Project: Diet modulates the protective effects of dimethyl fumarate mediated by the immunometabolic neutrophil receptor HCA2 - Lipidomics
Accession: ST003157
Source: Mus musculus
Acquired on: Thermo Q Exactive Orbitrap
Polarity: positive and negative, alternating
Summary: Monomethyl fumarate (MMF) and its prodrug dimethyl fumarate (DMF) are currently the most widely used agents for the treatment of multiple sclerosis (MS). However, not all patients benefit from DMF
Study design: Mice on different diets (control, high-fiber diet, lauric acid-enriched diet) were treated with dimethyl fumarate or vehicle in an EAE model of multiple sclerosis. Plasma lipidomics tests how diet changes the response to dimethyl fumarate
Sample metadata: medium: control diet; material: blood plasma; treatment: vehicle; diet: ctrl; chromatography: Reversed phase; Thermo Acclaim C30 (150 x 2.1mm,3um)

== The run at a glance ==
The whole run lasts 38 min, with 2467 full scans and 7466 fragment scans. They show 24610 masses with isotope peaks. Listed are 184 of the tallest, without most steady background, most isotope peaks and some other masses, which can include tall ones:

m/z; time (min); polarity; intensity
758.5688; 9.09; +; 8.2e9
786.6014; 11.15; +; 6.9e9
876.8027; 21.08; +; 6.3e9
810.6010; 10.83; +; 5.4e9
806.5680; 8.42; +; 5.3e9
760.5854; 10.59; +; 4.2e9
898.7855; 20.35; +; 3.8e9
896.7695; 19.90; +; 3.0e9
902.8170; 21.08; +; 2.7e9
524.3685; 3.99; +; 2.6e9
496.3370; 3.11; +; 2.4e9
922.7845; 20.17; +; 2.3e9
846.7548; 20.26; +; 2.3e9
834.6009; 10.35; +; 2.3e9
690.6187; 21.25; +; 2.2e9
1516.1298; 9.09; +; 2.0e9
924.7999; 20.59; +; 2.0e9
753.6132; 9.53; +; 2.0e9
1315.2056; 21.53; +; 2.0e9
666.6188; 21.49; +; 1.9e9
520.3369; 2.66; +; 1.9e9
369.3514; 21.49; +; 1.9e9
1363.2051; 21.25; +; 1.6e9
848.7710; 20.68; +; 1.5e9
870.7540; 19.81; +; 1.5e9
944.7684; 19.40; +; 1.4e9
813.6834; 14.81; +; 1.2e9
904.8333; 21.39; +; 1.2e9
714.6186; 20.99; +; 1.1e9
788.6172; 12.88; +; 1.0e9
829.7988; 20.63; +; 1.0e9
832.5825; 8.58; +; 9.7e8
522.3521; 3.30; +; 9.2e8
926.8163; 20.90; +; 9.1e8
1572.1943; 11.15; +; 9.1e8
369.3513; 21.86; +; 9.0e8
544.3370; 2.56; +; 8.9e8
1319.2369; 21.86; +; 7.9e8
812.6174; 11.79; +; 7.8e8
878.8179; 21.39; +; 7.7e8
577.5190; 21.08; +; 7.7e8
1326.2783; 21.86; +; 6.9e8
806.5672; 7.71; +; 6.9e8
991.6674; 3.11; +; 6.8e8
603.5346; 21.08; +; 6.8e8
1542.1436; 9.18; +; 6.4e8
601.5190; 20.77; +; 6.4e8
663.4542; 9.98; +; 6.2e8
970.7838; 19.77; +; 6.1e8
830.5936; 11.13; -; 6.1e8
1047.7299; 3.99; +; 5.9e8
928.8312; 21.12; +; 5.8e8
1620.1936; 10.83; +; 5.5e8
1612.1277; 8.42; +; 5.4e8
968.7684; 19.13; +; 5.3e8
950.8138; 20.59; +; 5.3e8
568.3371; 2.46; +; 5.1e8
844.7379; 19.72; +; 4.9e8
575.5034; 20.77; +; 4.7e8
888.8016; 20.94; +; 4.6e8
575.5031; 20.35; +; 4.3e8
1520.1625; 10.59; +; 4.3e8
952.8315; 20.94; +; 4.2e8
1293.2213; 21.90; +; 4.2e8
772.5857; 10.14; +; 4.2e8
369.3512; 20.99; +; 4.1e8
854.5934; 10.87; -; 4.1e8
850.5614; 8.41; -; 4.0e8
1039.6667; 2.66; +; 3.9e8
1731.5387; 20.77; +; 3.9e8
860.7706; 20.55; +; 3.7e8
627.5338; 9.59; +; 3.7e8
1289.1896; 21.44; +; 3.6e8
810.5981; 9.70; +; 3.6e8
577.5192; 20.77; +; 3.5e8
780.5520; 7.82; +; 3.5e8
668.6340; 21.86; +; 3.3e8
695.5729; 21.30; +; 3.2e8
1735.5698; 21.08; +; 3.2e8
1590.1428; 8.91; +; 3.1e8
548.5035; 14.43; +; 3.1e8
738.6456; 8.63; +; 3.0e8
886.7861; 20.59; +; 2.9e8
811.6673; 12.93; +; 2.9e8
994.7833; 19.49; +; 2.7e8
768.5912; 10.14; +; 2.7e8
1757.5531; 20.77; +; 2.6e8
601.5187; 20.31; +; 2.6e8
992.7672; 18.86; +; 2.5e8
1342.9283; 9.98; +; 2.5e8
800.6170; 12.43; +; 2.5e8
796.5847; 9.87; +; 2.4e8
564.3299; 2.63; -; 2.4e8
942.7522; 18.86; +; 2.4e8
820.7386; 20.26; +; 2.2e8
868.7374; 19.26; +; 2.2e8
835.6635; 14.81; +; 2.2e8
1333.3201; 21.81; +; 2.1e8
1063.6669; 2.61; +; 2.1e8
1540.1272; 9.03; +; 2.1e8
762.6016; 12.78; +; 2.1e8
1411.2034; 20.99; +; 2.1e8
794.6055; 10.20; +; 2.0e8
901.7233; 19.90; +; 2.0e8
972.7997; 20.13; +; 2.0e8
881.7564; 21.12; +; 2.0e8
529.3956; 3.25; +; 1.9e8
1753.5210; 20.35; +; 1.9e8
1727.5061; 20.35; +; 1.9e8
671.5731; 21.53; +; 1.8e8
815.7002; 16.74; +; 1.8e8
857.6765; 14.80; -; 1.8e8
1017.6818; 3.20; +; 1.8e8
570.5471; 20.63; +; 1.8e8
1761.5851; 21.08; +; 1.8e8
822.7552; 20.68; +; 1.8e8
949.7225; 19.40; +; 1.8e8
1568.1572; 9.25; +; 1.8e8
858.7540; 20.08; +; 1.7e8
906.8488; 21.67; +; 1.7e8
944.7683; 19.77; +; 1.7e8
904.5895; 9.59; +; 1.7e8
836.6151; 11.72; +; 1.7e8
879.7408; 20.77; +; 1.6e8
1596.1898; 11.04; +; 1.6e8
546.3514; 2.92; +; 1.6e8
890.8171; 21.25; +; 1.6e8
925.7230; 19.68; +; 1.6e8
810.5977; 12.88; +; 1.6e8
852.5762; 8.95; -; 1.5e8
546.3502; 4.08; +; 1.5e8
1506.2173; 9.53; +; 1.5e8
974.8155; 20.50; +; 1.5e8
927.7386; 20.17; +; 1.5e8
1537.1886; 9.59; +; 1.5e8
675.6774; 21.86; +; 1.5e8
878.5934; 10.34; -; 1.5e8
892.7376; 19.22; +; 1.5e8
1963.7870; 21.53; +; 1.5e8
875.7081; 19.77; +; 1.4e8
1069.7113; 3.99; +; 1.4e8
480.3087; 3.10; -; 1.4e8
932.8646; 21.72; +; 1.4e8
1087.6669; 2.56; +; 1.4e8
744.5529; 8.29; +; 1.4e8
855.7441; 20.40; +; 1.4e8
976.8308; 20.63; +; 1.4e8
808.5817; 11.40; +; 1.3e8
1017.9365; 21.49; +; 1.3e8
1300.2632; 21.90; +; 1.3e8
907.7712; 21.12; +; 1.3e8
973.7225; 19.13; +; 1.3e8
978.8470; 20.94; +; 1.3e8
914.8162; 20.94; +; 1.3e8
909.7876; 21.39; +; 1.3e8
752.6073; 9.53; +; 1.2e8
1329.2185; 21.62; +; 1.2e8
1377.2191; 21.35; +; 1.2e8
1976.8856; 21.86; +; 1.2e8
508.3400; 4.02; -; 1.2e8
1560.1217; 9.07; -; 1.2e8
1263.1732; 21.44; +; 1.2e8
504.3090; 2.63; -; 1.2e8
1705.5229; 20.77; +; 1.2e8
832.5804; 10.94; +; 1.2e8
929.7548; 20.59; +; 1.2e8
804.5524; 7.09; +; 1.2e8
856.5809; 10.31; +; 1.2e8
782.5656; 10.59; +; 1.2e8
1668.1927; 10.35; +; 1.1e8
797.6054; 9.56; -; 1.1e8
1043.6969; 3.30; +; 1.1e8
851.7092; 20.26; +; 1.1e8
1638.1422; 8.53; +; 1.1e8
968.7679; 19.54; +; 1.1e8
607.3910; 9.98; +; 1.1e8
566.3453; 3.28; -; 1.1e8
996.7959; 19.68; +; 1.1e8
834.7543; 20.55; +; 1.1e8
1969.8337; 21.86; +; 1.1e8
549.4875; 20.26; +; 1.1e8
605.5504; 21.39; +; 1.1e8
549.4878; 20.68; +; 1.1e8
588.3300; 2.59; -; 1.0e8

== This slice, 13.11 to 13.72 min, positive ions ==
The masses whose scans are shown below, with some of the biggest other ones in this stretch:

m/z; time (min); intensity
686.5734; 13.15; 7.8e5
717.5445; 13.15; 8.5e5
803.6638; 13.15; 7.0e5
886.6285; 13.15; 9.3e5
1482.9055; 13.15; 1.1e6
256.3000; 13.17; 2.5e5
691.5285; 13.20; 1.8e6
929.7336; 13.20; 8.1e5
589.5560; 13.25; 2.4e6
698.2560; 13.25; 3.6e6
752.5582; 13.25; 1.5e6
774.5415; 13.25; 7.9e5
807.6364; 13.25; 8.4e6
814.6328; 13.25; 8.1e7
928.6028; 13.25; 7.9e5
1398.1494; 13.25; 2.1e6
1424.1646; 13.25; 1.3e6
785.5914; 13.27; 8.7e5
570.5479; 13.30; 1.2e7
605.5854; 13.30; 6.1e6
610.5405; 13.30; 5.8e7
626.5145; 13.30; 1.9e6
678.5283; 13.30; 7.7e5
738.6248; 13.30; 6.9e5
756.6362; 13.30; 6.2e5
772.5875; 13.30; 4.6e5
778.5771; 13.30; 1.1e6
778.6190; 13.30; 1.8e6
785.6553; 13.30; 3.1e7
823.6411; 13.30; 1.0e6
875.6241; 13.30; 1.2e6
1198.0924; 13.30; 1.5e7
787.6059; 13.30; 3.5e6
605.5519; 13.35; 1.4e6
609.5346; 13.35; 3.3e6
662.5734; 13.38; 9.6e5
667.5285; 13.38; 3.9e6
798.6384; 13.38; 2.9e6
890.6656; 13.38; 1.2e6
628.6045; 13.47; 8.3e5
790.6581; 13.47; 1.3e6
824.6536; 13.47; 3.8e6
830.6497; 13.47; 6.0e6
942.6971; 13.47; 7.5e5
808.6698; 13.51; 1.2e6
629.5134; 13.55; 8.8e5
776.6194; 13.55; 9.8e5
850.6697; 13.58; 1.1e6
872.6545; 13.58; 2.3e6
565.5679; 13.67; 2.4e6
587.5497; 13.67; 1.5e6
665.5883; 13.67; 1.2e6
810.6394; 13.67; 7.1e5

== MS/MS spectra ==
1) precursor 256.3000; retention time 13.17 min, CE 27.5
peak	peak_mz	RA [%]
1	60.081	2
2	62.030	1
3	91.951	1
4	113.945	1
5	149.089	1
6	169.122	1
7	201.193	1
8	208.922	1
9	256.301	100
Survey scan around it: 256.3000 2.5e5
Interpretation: Ion formula C17H38N+; adduct and structure open.

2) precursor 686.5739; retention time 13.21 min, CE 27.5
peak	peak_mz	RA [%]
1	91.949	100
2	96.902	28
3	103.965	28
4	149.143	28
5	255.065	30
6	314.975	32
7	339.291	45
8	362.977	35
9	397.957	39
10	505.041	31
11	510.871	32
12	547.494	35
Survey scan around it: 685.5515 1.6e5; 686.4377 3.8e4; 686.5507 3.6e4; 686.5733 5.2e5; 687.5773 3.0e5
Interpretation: Reads as inorganic or metal-containing ion.

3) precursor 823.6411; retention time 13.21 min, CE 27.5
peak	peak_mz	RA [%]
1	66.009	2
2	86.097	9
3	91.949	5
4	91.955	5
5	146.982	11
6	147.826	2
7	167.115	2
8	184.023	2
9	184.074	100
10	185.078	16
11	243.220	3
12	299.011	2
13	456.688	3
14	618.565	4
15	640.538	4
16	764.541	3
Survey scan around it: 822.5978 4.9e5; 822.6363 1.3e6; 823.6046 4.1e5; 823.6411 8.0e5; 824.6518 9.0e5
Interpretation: Probably PC O-40:5, C48H88NO7P, as [M+H]+. What was isolated is the M+1 isotope of that ion.

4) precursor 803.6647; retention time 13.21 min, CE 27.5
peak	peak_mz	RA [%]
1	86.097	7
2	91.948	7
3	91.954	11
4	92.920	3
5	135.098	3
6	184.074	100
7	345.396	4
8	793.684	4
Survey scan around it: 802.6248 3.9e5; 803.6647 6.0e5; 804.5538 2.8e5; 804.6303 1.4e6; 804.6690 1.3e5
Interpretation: Tentative composition C45H92N2O7P+.

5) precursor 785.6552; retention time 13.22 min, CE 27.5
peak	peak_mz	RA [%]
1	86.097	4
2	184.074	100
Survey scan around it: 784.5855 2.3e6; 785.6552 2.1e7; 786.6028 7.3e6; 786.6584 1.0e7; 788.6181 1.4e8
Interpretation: C45H90N2O6P+; most likely C45H89N2O6P as [M+H]+. No structure assigned. Class: Sphingolipids.

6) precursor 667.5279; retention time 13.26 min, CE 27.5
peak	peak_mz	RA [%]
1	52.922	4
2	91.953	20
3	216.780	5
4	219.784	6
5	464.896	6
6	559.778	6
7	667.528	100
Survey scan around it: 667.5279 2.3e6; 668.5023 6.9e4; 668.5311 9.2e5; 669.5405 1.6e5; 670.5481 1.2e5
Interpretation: Reads as inorganic or metal-containing ion.

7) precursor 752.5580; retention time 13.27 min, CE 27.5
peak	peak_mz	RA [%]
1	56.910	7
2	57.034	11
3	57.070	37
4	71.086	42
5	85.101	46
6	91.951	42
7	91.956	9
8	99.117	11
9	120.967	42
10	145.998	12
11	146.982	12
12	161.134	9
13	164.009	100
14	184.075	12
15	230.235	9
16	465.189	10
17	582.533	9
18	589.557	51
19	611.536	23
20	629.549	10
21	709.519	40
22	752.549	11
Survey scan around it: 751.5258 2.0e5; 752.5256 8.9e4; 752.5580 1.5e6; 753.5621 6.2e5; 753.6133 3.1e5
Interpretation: Tentative composition C41H80NNaO7P+. Class: Glycerophospholipids. This scan alone may not settle the call.

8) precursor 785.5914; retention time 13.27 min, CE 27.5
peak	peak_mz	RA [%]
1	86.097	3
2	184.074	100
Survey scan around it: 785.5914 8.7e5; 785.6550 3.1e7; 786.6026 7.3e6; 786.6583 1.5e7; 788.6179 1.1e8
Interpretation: Tentative composition C42H84NNaO8P+. What was isolated is the M+1 isotope of that ion. The spectrum may be mixed.

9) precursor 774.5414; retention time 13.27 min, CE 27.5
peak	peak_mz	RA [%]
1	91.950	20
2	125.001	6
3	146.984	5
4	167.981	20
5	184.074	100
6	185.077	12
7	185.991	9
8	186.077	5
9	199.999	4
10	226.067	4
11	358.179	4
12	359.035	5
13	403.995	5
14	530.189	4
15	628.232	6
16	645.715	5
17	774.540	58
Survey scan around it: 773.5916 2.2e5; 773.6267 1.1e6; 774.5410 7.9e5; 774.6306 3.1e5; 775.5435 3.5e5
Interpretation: Tentative composition C45H77NO7P+. The call may need more than this one scan.

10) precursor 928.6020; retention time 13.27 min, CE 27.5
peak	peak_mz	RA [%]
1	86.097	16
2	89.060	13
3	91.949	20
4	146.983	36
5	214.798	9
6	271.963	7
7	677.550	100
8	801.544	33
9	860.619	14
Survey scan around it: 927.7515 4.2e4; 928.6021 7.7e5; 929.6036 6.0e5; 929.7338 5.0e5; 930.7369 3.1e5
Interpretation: By mass alone: 89.060 C4H9O2+, 86.097 C5H12N+. Commonly read as 86.097 (leucine or isoleucine immonium), though other structures fit.

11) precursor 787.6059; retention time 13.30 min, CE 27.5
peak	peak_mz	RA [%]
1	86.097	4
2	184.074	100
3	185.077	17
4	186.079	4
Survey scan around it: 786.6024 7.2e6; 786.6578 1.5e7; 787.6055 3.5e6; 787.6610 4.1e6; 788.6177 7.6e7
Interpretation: Ion formula C44H85NO8P+; adduct and structure open. Class: Glycerophospholipids. What was isolated is the M+1 isotope of that ion. The spectrum may be mixed.

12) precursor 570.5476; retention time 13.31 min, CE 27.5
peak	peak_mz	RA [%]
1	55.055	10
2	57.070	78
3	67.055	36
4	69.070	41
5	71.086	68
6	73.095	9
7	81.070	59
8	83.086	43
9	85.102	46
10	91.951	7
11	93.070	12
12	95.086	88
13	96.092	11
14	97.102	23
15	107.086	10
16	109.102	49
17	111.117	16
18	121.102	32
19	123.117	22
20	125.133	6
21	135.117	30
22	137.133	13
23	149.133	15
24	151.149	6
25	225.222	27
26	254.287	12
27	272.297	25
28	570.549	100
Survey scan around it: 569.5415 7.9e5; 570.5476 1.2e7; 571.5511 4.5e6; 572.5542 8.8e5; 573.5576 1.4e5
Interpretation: By mass alone: 109.102 C8H13+, 95.086 C7H11+, 81.070 C6H9+, 71.086 C5H11+, 57.070 C4H9+. Formula candidates: C35H72NO4+ 0.69.

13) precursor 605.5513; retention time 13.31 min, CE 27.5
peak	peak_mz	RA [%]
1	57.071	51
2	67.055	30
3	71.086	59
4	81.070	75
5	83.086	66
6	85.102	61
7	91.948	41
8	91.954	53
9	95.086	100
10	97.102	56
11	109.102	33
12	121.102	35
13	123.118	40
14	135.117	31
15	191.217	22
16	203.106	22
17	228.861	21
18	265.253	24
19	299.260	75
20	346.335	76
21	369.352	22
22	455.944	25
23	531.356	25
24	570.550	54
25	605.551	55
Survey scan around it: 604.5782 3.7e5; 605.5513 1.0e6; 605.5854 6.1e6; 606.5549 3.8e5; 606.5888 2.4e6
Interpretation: C39H73O4+; most likely C39H74O5 as [M+H-H2O]+. No structure assigned. This scan alone may not settle the call. The spectrum may be mixed.

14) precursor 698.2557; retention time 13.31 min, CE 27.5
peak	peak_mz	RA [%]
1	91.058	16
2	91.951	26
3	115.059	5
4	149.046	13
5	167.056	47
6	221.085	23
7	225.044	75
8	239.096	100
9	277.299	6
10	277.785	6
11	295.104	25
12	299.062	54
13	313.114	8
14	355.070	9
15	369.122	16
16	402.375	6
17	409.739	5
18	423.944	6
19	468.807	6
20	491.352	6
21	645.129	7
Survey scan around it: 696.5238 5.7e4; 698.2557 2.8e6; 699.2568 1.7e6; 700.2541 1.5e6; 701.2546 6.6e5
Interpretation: Reads as siloxane background ion.

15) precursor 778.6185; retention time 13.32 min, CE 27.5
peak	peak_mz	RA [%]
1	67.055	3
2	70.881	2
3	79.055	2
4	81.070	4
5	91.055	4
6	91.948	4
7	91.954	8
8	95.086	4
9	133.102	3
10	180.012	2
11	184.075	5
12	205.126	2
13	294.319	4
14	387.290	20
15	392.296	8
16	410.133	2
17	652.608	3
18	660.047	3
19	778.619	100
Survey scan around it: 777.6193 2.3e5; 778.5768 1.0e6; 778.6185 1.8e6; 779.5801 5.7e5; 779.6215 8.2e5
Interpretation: Lipid HexCer 38:1;O2 (C44H85NO8, [M+Na]+); chains and positions are not fixed. This ion alone may not settle the call.

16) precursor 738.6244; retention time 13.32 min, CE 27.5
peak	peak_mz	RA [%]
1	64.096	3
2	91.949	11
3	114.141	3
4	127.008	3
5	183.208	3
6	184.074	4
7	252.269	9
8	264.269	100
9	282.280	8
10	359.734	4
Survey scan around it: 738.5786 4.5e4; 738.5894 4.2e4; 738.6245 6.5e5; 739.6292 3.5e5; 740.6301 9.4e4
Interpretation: A weak lead: HexCer 38:1;O2, C44H85NO8, [M+H-H2O]+.

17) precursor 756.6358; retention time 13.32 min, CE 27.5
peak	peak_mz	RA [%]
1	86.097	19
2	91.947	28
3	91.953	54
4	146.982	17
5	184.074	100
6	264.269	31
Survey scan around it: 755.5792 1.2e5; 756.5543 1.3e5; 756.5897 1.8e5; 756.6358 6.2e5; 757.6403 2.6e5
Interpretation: Comes out with scan 15, and the two masses fit one molecule, C44H85NO8, as [M+Na]+ there and [M+H]+ here. [M+H]+ of HexCer 18:1;O2/20:0, C44H85NO8 (rule-based lipid annotation). Double-bond positions are not determined.

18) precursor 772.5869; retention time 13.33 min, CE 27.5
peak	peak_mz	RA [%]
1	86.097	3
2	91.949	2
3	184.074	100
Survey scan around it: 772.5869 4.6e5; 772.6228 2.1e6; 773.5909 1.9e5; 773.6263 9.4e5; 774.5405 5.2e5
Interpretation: Tentative composition C43H83NO8P+.

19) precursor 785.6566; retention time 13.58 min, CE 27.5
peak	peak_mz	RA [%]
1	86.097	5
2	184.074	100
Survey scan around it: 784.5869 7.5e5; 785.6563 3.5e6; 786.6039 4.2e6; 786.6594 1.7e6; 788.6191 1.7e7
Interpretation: C45H90N2O6P+; most likely C45H89N2O6P as [M+H]+. No structure assigned. Class: Sphingolipids.

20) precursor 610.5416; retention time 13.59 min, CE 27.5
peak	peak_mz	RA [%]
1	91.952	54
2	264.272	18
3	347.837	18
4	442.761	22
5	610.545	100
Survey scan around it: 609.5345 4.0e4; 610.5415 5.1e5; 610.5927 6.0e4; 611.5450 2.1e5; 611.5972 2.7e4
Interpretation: Reads as inorganic or metal-containing ion.

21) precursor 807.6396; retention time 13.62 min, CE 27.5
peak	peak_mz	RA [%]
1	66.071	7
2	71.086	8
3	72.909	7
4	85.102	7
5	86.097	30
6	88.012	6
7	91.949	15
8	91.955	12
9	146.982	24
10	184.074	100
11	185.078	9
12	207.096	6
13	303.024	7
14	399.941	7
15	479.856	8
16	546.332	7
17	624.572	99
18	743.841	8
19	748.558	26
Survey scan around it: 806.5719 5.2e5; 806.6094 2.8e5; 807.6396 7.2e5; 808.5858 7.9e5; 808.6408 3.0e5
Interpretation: This mass peaks at the same time as that of scan 5, and the two masses fit one molecule, C45H89N2O6P, as [M+H]+ there and [M+Na]+ here. So this ion is probably C45H89N2NaO6P+.

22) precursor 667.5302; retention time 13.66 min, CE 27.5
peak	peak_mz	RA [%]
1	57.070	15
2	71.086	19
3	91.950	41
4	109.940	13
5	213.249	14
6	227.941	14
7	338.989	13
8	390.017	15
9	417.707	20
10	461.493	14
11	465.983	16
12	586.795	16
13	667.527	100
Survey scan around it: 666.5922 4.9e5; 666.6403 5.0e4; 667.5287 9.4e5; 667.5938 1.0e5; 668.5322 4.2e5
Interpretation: Reads as inorganic or metal-containing ion.

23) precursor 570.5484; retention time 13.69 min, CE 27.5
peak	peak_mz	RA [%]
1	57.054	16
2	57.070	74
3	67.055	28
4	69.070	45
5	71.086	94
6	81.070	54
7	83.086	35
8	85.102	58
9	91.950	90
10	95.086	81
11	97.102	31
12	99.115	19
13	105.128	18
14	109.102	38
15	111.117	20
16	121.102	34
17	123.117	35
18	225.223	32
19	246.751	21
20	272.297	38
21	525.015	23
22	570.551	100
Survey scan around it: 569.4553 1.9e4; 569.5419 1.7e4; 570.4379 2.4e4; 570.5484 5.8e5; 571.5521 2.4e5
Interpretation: By mass alone: 95.086 C7H11+, 85.102 C6H13+, 81.070 C6H9+, 71.086 C5H11+, 57.070 C4H9+.

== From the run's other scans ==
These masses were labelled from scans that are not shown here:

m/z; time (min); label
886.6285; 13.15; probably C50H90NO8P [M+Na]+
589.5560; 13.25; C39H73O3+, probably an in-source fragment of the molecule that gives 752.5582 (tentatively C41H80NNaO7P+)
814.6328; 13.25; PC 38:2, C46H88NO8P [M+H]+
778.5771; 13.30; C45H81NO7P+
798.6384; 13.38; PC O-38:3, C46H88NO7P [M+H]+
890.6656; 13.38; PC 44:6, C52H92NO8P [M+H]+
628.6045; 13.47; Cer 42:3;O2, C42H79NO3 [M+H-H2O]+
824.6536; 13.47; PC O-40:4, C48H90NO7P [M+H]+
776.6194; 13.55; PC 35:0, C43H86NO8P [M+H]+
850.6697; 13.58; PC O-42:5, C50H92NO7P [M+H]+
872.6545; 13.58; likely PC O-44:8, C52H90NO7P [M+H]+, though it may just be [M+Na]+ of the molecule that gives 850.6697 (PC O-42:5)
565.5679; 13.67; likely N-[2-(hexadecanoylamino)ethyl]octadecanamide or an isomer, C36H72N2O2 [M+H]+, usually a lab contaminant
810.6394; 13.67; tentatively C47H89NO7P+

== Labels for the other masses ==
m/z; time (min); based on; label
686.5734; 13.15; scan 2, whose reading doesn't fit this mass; not assigned
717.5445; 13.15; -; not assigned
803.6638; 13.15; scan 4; tentatively C45H92N2O7P+
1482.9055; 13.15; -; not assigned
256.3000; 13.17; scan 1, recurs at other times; probably C17H38N+ (perhaps background, or a peak's tail)
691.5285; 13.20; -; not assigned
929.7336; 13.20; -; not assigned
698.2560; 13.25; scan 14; probably a siloxane background ion
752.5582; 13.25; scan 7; tentatively C41H80NNaO7P+
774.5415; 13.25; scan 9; tentatively C45H77NO7P+
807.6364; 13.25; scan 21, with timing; probably [M+Na]+ of the molecule that gives 785.6553 (C45H89N2O6P)
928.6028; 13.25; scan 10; not assigned
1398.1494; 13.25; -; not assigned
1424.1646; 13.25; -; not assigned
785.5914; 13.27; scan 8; perhaps an isotope peak of C42H84NNaO8P+
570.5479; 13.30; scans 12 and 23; not assigned
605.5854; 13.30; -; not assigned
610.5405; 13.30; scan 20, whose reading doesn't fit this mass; not assigned
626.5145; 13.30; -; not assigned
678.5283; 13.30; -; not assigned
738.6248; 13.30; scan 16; tentatively HexCer 38:1;O2, C44H85NO8 [M+H-H2O]+
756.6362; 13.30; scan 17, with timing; probably [M+H]+ of the molecule that gives 778.6190 (likely HexCer 38:1;O2)
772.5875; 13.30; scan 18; tentatively C43H83NO8P+
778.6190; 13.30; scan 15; likely HexCer 38:1;O2, C44H85NO8 [M+Na]+
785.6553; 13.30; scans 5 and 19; probably C45H89N2O6P [M+H]+
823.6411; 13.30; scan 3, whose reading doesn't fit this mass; not assigned
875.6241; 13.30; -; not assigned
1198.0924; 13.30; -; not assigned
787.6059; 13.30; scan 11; perhaps an isotope peak of C44H85NO8P+
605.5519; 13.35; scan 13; probably C39H74O5 [M+H-H2O]+ (the spectrum may be mixed)
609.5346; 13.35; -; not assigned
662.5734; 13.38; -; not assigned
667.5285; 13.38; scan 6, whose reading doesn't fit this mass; not assigned
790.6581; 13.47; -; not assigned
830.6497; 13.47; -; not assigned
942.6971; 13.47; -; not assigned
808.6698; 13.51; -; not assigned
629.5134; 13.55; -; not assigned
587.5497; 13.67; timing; probably [M+Na]+ of the molecule that gives 565.5679 (likely N-[2-(hexadecanoylamino)ethyl]octadecanamide or an isomer), usually a lab contaminant
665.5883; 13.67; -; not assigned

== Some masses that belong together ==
- At 13.30 min, 2 masses probably come from one molecule, likely HexCer 38:1;O2 (C44H85NO8): 778.6190 [M+Na]+ and 756.6362 [M+H]+.
- At 13.30 min, 2 masses probably come from one molecule, C45H89N2O6P: 785.6553 [M+H]+ and 807.6364 [M+Na]+.
- At 13.67 min, 2 masses probably come from one molecule, likely N-[2-(hexadecanoylamino)ethyl]octadecanamide or an isomer (C36H72N2O2), usually a lab contaminant: 565.5679 [M+H]+ and 587.5497 [M+Na]+.